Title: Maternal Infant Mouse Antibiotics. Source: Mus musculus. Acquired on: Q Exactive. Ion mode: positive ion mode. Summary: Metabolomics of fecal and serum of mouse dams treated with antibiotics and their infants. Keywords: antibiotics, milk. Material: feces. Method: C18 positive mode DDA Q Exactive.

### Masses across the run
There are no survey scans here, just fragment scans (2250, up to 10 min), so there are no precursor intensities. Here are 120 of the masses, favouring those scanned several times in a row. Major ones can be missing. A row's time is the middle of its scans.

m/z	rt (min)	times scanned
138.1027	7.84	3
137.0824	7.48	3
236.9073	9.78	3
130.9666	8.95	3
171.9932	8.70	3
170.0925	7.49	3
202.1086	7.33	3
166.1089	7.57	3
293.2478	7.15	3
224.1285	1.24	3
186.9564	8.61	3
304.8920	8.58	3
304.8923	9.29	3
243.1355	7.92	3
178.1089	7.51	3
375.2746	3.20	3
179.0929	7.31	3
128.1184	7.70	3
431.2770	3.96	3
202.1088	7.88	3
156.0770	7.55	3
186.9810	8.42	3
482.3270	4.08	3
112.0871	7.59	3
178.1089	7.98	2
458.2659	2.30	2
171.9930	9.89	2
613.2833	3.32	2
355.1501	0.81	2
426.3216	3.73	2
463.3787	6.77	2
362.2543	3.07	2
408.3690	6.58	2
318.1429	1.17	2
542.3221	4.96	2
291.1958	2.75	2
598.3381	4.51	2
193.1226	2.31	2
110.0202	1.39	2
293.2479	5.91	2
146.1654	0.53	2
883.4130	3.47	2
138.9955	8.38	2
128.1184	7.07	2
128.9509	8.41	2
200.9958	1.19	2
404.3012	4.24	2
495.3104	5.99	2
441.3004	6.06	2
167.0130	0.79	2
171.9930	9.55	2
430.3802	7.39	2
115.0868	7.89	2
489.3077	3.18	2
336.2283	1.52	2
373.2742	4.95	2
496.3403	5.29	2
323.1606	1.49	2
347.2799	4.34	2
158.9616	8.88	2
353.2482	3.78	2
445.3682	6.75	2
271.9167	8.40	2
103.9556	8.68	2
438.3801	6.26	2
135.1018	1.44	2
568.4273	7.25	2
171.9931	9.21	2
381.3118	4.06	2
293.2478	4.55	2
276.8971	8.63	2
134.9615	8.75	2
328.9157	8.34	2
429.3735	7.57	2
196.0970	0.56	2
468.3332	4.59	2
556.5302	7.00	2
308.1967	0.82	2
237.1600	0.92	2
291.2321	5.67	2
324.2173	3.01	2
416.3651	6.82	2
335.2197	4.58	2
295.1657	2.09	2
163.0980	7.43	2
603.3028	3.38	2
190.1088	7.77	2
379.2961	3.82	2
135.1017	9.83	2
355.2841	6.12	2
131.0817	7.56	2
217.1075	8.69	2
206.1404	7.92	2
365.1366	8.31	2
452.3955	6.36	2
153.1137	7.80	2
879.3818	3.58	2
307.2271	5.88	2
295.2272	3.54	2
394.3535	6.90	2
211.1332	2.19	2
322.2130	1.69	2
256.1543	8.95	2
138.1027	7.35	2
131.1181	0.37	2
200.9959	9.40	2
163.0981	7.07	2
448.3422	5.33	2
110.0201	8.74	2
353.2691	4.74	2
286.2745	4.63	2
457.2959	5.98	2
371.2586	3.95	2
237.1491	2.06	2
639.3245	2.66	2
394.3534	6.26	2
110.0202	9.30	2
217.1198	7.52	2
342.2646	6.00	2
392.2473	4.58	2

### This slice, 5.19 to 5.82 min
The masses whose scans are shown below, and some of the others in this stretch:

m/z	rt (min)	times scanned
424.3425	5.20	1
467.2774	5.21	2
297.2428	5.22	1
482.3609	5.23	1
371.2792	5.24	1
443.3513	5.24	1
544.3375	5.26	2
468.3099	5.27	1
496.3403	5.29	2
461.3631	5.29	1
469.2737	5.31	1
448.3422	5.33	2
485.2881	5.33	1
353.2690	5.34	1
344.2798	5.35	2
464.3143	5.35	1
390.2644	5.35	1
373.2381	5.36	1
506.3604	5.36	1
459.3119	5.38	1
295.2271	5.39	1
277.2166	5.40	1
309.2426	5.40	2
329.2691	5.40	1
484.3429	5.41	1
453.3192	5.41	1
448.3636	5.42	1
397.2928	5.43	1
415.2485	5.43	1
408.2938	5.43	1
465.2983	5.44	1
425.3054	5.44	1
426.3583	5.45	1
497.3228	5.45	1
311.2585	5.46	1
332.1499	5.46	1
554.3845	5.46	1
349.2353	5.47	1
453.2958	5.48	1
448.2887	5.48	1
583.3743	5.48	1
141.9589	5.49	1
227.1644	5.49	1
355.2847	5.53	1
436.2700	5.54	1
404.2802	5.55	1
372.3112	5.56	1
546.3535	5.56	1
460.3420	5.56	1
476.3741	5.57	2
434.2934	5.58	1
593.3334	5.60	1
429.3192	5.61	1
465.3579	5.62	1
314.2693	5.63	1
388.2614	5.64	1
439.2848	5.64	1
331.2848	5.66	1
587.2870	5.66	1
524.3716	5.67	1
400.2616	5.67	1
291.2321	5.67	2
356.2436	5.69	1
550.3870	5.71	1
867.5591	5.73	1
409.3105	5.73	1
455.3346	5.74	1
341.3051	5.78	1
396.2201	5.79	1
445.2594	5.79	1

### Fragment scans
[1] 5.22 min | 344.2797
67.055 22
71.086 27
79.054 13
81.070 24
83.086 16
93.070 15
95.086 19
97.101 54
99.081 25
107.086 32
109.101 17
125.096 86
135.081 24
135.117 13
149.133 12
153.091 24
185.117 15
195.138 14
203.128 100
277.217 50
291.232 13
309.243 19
Composition C19H38NO4+; not identified further.
Annotated peaks:
  67.055 C5H7+
  71.086 C5H11+
  79.054 C6H7+
  81.070 C6H9+
  83.086 C6H11+
  93.070 C7H9+
  95.086 C7H11+
  97.101 C7H13+
  99.081 C6H11O+
  107.086 C8H11+
  109.101 C8H13+
  125.096 C8H13O+
  135.081 C9H11O+
  135.117 C10H15+
  149.133 C11H17+
  153.091 C9H13O2+
  185.117 C10H17O3+
  203.128 C10H19O4+
  277.217 C18H29O2+
  291.232 C19H31O2+ (2 H2O + NH3 lost)
  309.243 C19H33O3+ (H2O + NH3 lost)

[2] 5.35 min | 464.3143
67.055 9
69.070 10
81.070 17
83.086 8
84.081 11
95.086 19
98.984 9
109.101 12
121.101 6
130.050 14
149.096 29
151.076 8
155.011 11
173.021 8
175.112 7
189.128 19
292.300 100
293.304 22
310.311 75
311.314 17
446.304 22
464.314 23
C23H46NO6P, [M+H]+: LPE O-18:2 or an isomer (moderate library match).
Annotated peaks:
  81.070 C6H9+
  83.086 C6H11+
  84.081 C5H10N+
  95.086 C7H11+
  98.984 H4O4P+
  109.101 C8H13+
  155.011 C3H8O5P+
  292.300 C20H38N+
  310.311 C20H40NO+
  464.314 C23H47NO6P+ precursor

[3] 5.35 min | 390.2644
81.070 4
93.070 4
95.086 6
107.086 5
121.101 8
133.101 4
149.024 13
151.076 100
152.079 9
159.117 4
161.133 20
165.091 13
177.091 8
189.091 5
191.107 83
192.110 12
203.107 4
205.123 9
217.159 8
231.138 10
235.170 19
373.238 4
Composition C23H36NO4+; not identified further.
Annotated peaks:
  81.070 C6H9+
  93.070 C7H9+
  95.086 C7H11+
  107.086 C8H11+
  133.101 C10H13+
  149.024 C8H5O3+
  151.076 C9H11O2+
  159.117 C12H15+
  161.133 C12H17+
  165.091 C10H13O2+
  177.091 C11H13O2+
  189.091 C12H13O2+
  191.107 C12H15O2+
  205.123 C13H17O2+
  217.159 C15H21O+
  231.138 C15H19O2+
  235.170 C15H23O2+
  373.238 C23H33O4+ (NH3 lost)

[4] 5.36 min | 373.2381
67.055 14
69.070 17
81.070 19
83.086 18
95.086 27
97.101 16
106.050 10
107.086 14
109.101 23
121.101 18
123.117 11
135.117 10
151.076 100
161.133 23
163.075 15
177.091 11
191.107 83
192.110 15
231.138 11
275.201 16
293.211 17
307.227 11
Composition C23H33O4+; not identified further.
Annotated peaks:
  67.055 C5H7+
  69.070 C5H9+
  81.070 C6H9+
  83.086 C6H11+
  95.086 C7H11+
  97.101 C7H13+
  107.086 C8H11+
  109.101 C8H13+
  123.117 C9H15+
  135.117 C10H15+
  151.076 C9H11O2+
  161.133 C12H17+
  163.075 C10H11O2+
  177.091 C11H13O2+
  191.107 C12H15O2+
  231.138 C15H19O2+
  275.201 C18H27O2+ (C5H6O2 lost)
  293.211 C18H29O3+ (C5H4O lost)
  307.227 C19H31O3+ (C4H2O lost)

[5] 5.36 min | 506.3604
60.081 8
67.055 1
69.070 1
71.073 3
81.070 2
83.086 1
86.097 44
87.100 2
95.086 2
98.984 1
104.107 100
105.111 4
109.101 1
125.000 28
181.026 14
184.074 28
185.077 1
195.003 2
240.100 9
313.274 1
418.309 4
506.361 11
Ion C26H53NO6P+, likely [M+H]+ of C26H52NO6P; structure open.
Annotated peaks:
  60.081 C3H10N+
  86.097 C5H12N+
  104.107 C5H14NO+
  125.000 C2H6O4P+
  181.026 C5H10O5P+
  184.074 C5H15NO4P+
  240.100 C8H19NO5P+
  506.361 C26H53NO6P+ precursor

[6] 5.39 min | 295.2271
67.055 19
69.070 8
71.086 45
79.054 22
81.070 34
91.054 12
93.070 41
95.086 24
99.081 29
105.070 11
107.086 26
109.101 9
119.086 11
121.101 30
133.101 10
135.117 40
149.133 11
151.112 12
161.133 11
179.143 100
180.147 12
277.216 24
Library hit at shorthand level: FA 18:3;O | C18H30O3 | [M+H]+.
Annotated peaks:
  67.055 C5H7+
  69.070 C5H9+
  71.086 C5H11+
  79.054 C6H7+
  81.070 C6H9+
  91.054 C7H7+
  93.070 C7H9+
  95.086 C7H11+
  99.081 C6H11O+
  105.070 C8H9+
  107.086 C8H11+
  109.101 C8H13+
  119.086 C9H11+
  133.101 C10H13+
  135.117 C10H15+
  149.133 C11H17+
  151.112 C10H15O+
  161.133 C12H17+
  179.143 C12H19O+
  277.216 C18H29O2+ (H2O lost)

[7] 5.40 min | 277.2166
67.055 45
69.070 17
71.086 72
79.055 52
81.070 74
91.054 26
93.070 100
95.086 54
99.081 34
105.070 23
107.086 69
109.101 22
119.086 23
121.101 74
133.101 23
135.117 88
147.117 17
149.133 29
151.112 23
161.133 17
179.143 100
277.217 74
Comes out with scan 6, and together they fit one molecule, C18H30O3, as [M+H]+ there and [M+H-H2O]+ here. The ion is then C18H29O2+.
Annotated peaks:
  67.055 C5H7+
  69.070 C5H9+
  71.086 C5H11+
  79.055 C6H7+
  81.070 C6H9+
  91.054 C7H7+
  93.070 C7H9+
  95.086 C7H11+
  99.081 C6H11O+
  105.070 C8H9+
  107.086 C8H11+
  109.101 C8H13+
  119.086 C9H11+
  133.101 C10H13+
  135.117 C10H15+
  147.117 C11H15+
  149.133 C11H17+
  151.112 C10H15O+
  161.133 C12H17+
  179.143 C12H19O+ (C6H10O lost)
  277.217 C18H29O2+ precursor

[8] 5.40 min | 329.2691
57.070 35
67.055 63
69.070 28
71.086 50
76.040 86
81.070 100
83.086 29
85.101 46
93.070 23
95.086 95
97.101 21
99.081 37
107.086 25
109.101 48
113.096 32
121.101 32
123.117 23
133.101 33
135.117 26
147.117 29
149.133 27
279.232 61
Tentatively the lipid FA 18:1;O2 methyl ester (C19H36O4, [M+H]+).
Annotated peaks:
  57.070 C4H9+
  67.055 C5H7+
  69.070 C5H9+
  71.086 C5H11+
  81.070 C6H9+
  83.086 C6H11+
  85.101 C6H13+
  93.070 C7H9+
  95.086 C7H11+
  97.101 C7H13+
  99.081 C6H11O+
  107.086 C8H11+
  109.101 C8H13+
  113.096 C7H13O+
  123.117 C9H15+
  133.101 C10H13+
  135.117 C10H15+
  147.117 C11H15+
  149.133 C11H17+
  279.232 C18H31O2+

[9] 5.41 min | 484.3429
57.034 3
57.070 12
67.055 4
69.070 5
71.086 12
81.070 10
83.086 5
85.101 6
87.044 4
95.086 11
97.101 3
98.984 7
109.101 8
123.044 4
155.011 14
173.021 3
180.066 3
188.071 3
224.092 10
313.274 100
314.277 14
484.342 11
Candidate ion formulas, none certain: C30H46NO4+ 0.72. Under C30H46NO4+: assigned ions: 313.274 C19H37O3+, 224.092 C11H14NO4+, 109.101 C8H13+, 95.086 C7H11+, 87.044 C4H7O2+, 85.101 C6H13+, 83.086 C6H11+, 81.070 C6H9+, 71.086 C5H11+, 69.070 C5H9+, 67.055 C5H7+, 57.070 C4H9+. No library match.

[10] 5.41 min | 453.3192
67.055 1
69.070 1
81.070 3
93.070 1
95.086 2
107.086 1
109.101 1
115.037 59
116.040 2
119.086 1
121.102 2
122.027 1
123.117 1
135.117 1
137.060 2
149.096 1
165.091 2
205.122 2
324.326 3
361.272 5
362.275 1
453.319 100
Best ion formula, uncertain: C24H46NaO6+.
Annotated peaks:
  81.070 C6H9+
  95.086 C7H11+
  115.037 C3H8NaO3+
  361.272 C21H38NaO3+ (C3H8O3 lost)
  453.319 C24H46NaO6+ precursor

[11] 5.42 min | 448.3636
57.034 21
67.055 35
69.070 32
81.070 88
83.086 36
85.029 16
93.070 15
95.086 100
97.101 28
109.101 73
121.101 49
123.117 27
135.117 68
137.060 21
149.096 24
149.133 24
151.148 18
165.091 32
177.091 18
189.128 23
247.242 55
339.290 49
Best ion formula, uncertain: C24H50NO6+.
Annotated peaks:
  57.034 C3H5O+
  67.055 C5H7+
  69.070 C5H9+
  81.070 C6H9+
  83.086 C6H11+
  85.029 C4H5O2+
  93.070 C7H9+
  95.086 C7H11+
  97.101 C7H13+
  109.101 C8H13+
  123.117 C9H15+
  135.117 C10H15+
  137.060 C8H9O2+
  149.096 C10H13O+
  149.133 C11H17+
  151.148 C11H19+
  165.091 C10H13O2+
  177.091 C11H13O2+
  189.128 C13H17O+
  339.290 C21H39O3+

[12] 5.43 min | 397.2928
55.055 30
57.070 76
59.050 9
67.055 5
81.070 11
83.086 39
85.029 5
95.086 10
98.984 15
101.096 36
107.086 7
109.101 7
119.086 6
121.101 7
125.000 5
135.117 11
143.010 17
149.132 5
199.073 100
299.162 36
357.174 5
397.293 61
Small ions: 135.117 C10H15+, 119.086 C9H11+, 109.101 C8H13+, 107.086 C8H11+, 101.096 C6H13O+, 95.086 C7H11+, 85.029 C4H5O2+, 83.086 C6H11+, 81.070 C6H9+, 59.050 C3H7O+, 57.070 C4H9+, 55.055 C4H7+. Candidate ion formulas, none certain: C21H42NaO5+ 0.11. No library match.

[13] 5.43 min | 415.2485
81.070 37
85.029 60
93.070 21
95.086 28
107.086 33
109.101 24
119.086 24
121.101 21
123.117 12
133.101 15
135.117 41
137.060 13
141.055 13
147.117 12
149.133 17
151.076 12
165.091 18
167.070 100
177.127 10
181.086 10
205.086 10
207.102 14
Composition C25H35O5+; not identified further. A better scan would help confirm this.
Annotated peaks:
  81.070 C6H9+
  85.029 C4H5O2+
  93.070 C7H9+
  95.086 C7H11+
  107.086 C8H11+
  109.101 C8H13+
  119.086 C9H11+
  123.117 C9H15+
  133.101 C10H13+
  135.117 C10H15+
  137.060 C8H9O2+
  141.055 C7H9O3+
  147.117 C11H15+
  149.133 C11H17+
  151.076 C9H11O2+
  165.091 C10H13O2+
  167.070 C9H11O3+
  177.127 C12H17O+
  181.086 C10H13O3+
  205.086 C12H13O3+
  207.102 C12H15O3+

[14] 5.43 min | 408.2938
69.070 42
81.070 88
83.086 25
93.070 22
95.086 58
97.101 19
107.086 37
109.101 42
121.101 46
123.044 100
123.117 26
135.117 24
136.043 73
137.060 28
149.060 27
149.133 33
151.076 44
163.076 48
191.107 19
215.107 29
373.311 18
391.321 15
Ion C24H42NO2S+, likely [M+H]+ of C24H41NO2S; structure open. A better scan would help confirm this.
Possible structures for C24H41NO2S [M+H]+ (probability):
  34% COC(=O)C(N)CSCC=C(C)CCC=C(C)CCC=C(C)CCC=C(C)C
  4% COC(=O)C(CS)NCC=C(C)CCC=C(C)CCC=C(C)CCC=C(C)C
  3% COC(=O)C(N)CSC(C=C(C)CCC=C(C)C)CC=C(C)CCC=C(C)C
  59% something else
Annotated peaks:
  69.070 C5H9+
  81.070 C6H9+
  83.086 C6H11+
  93.070 C7H9+
  95.086 C7H11+
  97.101 C7H13+
  107.086 C8H11+
  109.101 C8H13+
  123.044 C7H7O2+
  123.117 C9H15+
  135.117 C10H15+
  136.043 C4H10NO2S+
  137.060 C8H9O2+
  149.060 C9H9O2+
  149.133 C11H17+
  151.076 C9H11O2+
  163.076 C10H11O2+
  191.107 C12H15O2+
  215.107 C14H15O2+

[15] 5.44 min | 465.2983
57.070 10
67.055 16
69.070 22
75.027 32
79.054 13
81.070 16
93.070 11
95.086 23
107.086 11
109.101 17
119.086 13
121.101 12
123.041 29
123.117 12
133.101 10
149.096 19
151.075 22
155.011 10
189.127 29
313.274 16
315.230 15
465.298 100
Ion C28H42NaO4+, likely [M+Na]+ of C28H42O4; structure open. A better scan would help confirm this.
Annotated peaks:
  57.070 C4H9+
  67.055 C5H7+
  69.070 C5H9+
  79.054 C6H7+
  81.070 C6H9+
  93.070 C7H9+
  95.086 C7H11+
  107.086 C8H11+
  109.101 C8H13+
  119.086 C9H11+
  123.041 C5H8NaO2+
  123.117 C9H15+
  133.101 C10H13+
  149.096 C10H13O+
  151.075 C9H11O2+
  189.127 C13H17O+
  313.274 C19H37O3+
  315.230 C19H32NaO2+
  465.298 C28H42NaO4+ precursor

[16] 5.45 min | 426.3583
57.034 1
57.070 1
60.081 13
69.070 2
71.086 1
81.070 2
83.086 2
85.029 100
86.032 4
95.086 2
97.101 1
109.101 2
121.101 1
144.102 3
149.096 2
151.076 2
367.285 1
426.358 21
Composition C25H48NO4+; not identified further. Likely class: Fatty Acyls.
Annotated peaks:
  60.081 C3H10N+
  85.029 C4H5O2+
  426.358 C25H48NO4+ precursor

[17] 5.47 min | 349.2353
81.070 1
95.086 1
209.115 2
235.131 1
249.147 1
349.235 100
Composition C19H34NaO4+; not identified further.
Annotated peaks:
  81.070 C6H9+
  95.086 C7H11+
  209.115 C10H18NaO3+
  235.131 C12H20NaO3+
  249.147 C13H22NaO3+
  349.235 C19H34NaO4+ precursor

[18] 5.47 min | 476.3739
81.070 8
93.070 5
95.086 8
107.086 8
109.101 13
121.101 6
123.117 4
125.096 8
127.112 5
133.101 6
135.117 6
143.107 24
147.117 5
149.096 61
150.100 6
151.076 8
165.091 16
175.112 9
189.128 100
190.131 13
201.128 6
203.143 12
Ion C29H50NO4+, likely [M+NH4]+ of C29H46O4; structure open.
Annotated peaks:
  81.070 C6H9+
  93.070 C7H9+
  95.086 C7H11+
  107.086 C8H11+
  109.101 C8H13+
  123.117 C9H15+
  125.096 C8H13O+
  127.112 C8H15O+
  133.101 C10H13+
  135.117 C10H15+
  143.107 C8H15O2+
  147.117 C11H15+
  149.096 C10H13O+
  151.076 C9H11O2+
  165.091 C10H13O2+
  175.112 C12H15O+
  189.128 C13H17O+
  201.128 C14H17O+
  203.143 C14H19O+

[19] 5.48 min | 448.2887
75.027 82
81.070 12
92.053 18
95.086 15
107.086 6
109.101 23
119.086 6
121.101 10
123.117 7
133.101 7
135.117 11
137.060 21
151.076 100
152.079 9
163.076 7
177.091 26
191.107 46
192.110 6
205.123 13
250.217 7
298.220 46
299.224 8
Ion C26H42NO3S+, likely [M+H]+ of C26H41NO3S; structure open.
Possible structures for C26H41NO3S [M+H]+ (probability):
  16% CSCCNC(=O)C(C)CCCC(C)=CCCC1(C)CCc2cc(O)c(C)c(C)c2O1 (in silico)
  84% something else
Annotated peaks:
  75.027 C3H7S+
  81.070 C6H9+
  92.053 C3H10NS+
  95.086 C7H11+
  107.086 C8H11+
  109.101 C8H13+
  119.086 C9H11+
  123.117 C9H15+
  133.101 C10H13+
  135.117 C10H15+
  137.060 C8H9O2+
  151.076 C9H11O2+
  163.076 C10H11O2+
  177.091 C11H13O2+
  191.107 C12H15O2+
  205.123 C13H17O2+
  250.217 C16H28NO+
  298.220 C17H32NOS+

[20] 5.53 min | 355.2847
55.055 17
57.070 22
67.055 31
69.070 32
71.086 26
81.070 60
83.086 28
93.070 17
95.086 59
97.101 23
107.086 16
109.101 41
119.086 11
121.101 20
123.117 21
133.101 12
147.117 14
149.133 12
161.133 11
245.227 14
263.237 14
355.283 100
Composition C21H39O4+; not identified further.
Annotated peaks:
  55.055 C4H7+
  57.070 C4H9+
  67.055 C5H7+
  69.070 C5H9+
  71.086 C5H11+
  81.070 C6H9+
  83.086 C6H11+
  93.070 C7H9+
  95.086 C7H11+
  97.101 C7H13+
  107.086 C8H11+
  109.101 C8H13+
  119.086 C9H11+
  123.117 C9H15+
  133.101 C10H13+
  147.117 C11H15+
  149.133 C11H17+
  161.133 C12H17+
  245.227 C18H29+
  263.237 C18H31O+ (C3H8O3 lost)
  355.283 C21H39O4+ precursor

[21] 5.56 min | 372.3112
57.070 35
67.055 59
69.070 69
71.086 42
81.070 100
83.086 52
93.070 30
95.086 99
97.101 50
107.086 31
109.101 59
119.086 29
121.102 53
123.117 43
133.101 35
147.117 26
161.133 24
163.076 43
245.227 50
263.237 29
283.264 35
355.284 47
Level 3: C21H38O4 | [M+NH4]+ | MG 18:2 or isomer.
Annotated peaks:
  71.086 C5H11+
  81.070 C6H9+
  83.086 C6H11+
  93.070 C7H9+
  95.086 C7H11+
  97.101 C7H13+
  107.086 C8H11+
  109.101 C8H13+
  119.086 C9H11+
  123.117 C9H15+
  133.101 C10H13+
  147.117 C11H15+
  161.133 C12H17+
  245.227 C18H29+
  263.237 C18H31O+

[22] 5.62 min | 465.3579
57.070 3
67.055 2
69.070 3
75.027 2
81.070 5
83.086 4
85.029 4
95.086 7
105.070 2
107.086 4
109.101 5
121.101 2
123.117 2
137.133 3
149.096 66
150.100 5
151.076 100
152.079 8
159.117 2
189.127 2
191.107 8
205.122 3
Composition C28H49O5+; not identified further.
Annotated peaks:
  81.070 C6H9+
  85.029 C4H5O2+
  95.086 C7H11+
  109.101 C8H13+
  149.096 C10H13O+
  151.076 C9H11O2+
  191.107 C12H15O2+

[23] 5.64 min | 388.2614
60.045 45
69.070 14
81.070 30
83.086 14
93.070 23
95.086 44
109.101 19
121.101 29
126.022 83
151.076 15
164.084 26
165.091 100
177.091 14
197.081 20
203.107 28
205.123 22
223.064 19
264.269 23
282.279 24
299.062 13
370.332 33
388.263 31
Small ions: 165.091 C10H13O2+, 151.076 C9H11O2+, 109.101 C8H13+, 95.086 C7H11+, 93.070 C7H9+, 83.086 C6H11+, 81.070 C6H9+, 69.070 C5H9+, 60.045 C2H6NO+. No confident formula. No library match.

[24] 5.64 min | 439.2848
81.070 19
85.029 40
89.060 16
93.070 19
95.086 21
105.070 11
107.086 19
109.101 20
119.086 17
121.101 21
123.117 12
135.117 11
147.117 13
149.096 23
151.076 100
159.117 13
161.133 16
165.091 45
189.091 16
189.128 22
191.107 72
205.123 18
Ion C28H39O4+, likely [M+H]+ of C28H38O4; structure open.
Annotated peaks:
  81.070 C6H9+
  85.029 C4H5O2+
  93.070 C7H9+
  95.086 C7H11+
  105.070 C8H9+
  107.086 C8H11+
  109.101 C8H13+
  119.086 C9H11+
  123.117 C9H15+
  135.117 C10H15+
  147.117 C11H15+
  149.096 C10H13O+
  151.076 C9H11O2+
  159.117 C12H15+
  161.133 C12H17+
  165.091 C10H13O2+
  189.091 C12H13O2+
  189.128 C13H17O+
  191.107 C12H15O2+
  205.123 C13H17O2+

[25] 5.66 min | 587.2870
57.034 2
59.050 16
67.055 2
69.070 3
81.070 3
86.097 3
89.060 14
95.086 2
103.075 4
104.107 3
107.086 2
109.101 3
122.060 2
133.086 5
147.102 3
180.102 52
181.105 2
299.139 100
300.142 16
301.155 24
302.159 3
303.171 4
Composition C33H39N4O6+; not identified further.
Annotated peaks:
  59.050 C3H7O+
  103.075 C5H11O2+
  180.102 C10H14NO2+
  299.139 C17H19N2O3+
  301.155 C17H21N2O3+
  303.171 C17H23N2O3+

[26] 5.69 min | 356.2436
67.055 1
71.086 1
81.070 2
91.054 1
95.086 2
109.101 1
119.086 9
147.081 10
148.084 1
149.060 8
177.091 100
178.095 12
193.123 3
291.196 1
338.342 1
Composition C19H34NO5+; not identified further.
Annotated peaks:
  119.086 C9H11+
  147.081 C10H11O+
  149.060 C9H9O2+
  177.091 C11H13O2+

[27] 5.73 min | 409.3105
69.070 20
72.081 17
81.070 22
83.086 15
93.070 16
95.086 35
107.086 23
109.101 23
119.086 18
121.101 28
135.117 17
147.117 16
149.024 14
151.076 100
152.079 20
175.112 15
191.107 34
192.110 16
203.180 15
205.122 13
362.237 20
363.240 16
Small ions: 151.076 C9H11O2+, 147.117 C11H15+, 135.117 C10H15+, 119.086 C9H11+, 109.101 C8H13+, 107.086 C8H11+, 95.086 C7H11+, 93.070 C7H9+, 83.086 C6H11+, 81.070 C6H9+, 72.081 C4H10N+, 69.070 C5H9+. No confident formula. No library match.

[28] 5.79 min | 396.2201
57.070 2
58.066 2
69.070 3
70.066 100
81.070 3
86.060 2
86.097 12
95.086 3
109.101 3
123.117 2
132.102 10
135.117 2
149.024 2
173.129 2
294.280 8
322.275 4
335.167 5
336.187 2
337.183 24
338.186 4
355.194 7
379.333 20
Candidate ion formulas, none certain: C21H34NO4S+ 0.60. Top candidate: [M+H]+ of C21H33NO4S. Under C21H34NO4S+: assigned ions: 355.194 C19H31O4S+, 337.183 C19H29O3S+, 335.167 C19H27O3S+, 132.102 C6H14NO2+, 86.097 C5H12N+, 70.066 C4H8N+. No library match.

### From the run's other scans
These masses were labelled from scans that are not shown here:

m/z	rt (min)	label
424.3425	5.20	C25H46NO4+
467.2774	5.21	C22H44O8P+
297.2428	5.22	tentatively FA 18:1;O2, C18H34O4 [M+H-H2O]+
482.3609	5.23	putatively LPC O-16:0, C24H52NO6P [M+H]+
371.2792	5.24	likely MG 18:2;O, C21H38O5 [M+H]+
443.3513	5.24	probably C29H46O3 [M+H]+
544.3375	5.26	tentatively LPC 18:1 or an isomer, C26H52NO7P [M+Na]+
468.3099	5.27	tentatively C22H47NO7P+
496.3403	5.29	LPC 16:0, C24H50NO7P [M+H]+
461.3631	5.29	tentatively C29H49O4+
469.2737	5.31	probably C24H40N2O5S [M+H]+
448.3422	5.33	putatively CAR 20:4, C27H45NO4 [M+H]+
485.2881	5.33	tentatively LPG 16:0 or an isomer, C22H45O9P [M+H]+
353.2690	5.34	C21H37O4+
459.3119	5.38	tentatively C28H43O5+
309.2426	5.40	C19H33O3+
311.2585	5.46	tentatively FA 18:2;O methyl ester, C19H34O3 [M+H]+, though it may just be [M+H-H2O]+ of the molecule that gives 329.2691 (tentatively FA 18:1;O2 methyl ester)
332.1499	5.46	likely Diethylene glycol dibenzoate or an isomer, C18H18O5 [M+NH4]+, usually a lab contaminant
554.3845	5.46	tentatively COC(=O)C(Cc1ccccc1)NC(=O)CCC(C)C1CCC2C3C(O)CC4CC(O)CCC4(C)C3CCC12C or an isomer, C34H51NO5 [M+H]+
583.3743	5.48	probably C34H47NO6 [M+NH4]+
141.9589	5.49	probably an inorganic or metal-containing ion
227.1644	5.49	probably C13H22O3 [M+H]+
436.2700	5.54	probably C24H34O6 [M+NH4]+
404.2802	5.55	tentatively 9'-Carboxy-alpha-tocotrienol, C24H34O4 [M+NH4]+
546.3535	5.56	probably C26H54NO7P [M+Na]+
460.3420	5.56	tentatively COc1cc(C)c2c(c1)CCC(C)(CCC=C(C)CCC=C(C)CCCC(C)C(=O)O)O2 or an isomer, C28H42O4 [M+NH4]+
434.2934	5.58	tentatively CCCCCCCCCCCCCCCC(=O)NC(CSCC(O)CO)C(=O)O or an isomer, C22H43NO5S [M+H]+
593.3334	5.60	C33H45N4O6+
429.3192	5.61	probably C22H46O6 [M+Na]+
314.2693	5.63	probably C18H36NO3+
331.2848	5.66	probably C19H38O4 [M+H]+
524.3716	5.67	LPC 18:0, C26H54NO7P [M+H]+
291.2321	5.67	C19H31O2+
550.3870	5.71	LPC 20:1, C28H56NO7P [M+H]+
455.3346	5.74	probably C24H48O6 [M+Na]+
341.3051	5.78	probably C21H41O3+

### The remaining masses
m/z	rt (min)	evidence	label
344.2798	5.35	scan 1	C19H38NO4+
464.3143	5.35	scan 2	tentatively LPE O-18:2 or an isomer, C23H46NO6P [M+H]+
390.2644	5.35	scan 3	C23H36NO4+
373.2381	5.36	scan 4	C23H33O4+
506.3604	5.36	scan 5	probably C26H52NO6P [M+H]+
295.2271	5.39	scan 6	putatively FA 18:3;O, C18H30O3 [M+H]+
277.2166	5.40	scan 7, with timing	probably [M+H-H2O]+ of the molecule that gives 295.2271 (putatively FA 18:3;O)
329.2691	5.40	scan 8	tentatively FA 18:1;O2 methyl ester, C19H36O4 [M+H]+
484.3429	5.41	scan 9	unlabelled
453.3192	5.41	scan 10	tentatively C24H46NaO6+
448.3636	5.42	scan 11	tentatively C24H50NO6+
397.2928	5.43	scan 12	unlabelled
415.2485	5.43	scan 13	probably C25H35O5+
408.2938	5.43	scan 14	probably C24H41NO2S [M+H]+
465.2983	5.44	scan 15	probably C28H42O4 [M+Na]+
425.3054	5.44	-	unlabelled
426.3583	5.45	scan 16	C25H48NO4+
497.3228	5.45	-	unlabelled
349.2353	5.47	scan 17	C19H34NaO4+
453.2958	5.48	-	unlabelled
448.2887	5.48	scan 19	probably C26H41NO3S [M+H]+
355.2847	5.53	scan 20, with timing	probably [M+H]+ of the molecule that gives 372.3112 (tentatively MG 18:2 or an isomer)
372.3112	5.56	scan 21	tentatively MG 18:2 or an isomer, C21H38O4 [M+NH4]+
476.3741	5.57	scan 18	probably C29H46O4 [M+NH4]+
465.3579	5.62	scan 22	C28H49O5+
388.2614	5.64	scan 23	unlabelled
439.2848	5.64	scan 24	probably C28H38O4 [M+H]+
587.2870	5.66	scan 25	C33H39N4O6+
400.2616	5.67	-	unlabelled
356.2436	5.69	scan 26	C19H34NO5+
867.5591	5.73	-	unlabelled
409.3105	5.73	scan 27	unlabelled
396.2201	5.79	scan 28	unlabelled
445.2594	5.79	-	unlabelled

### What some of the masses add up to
- At 5.39 min, 2 masses probably come from one molecule, putatively FA 18:3;O (C18H30O3): 295.2271 [M+H]+ and 277.2166 [M+H-H2O]+.
- At 5.56 min, 2 masses probably come from one molecule, tentatively MG 18:2 or an isomer (C21H38O4): 372.3112 [M+NH4]+ and 355.2847 [M+H]+.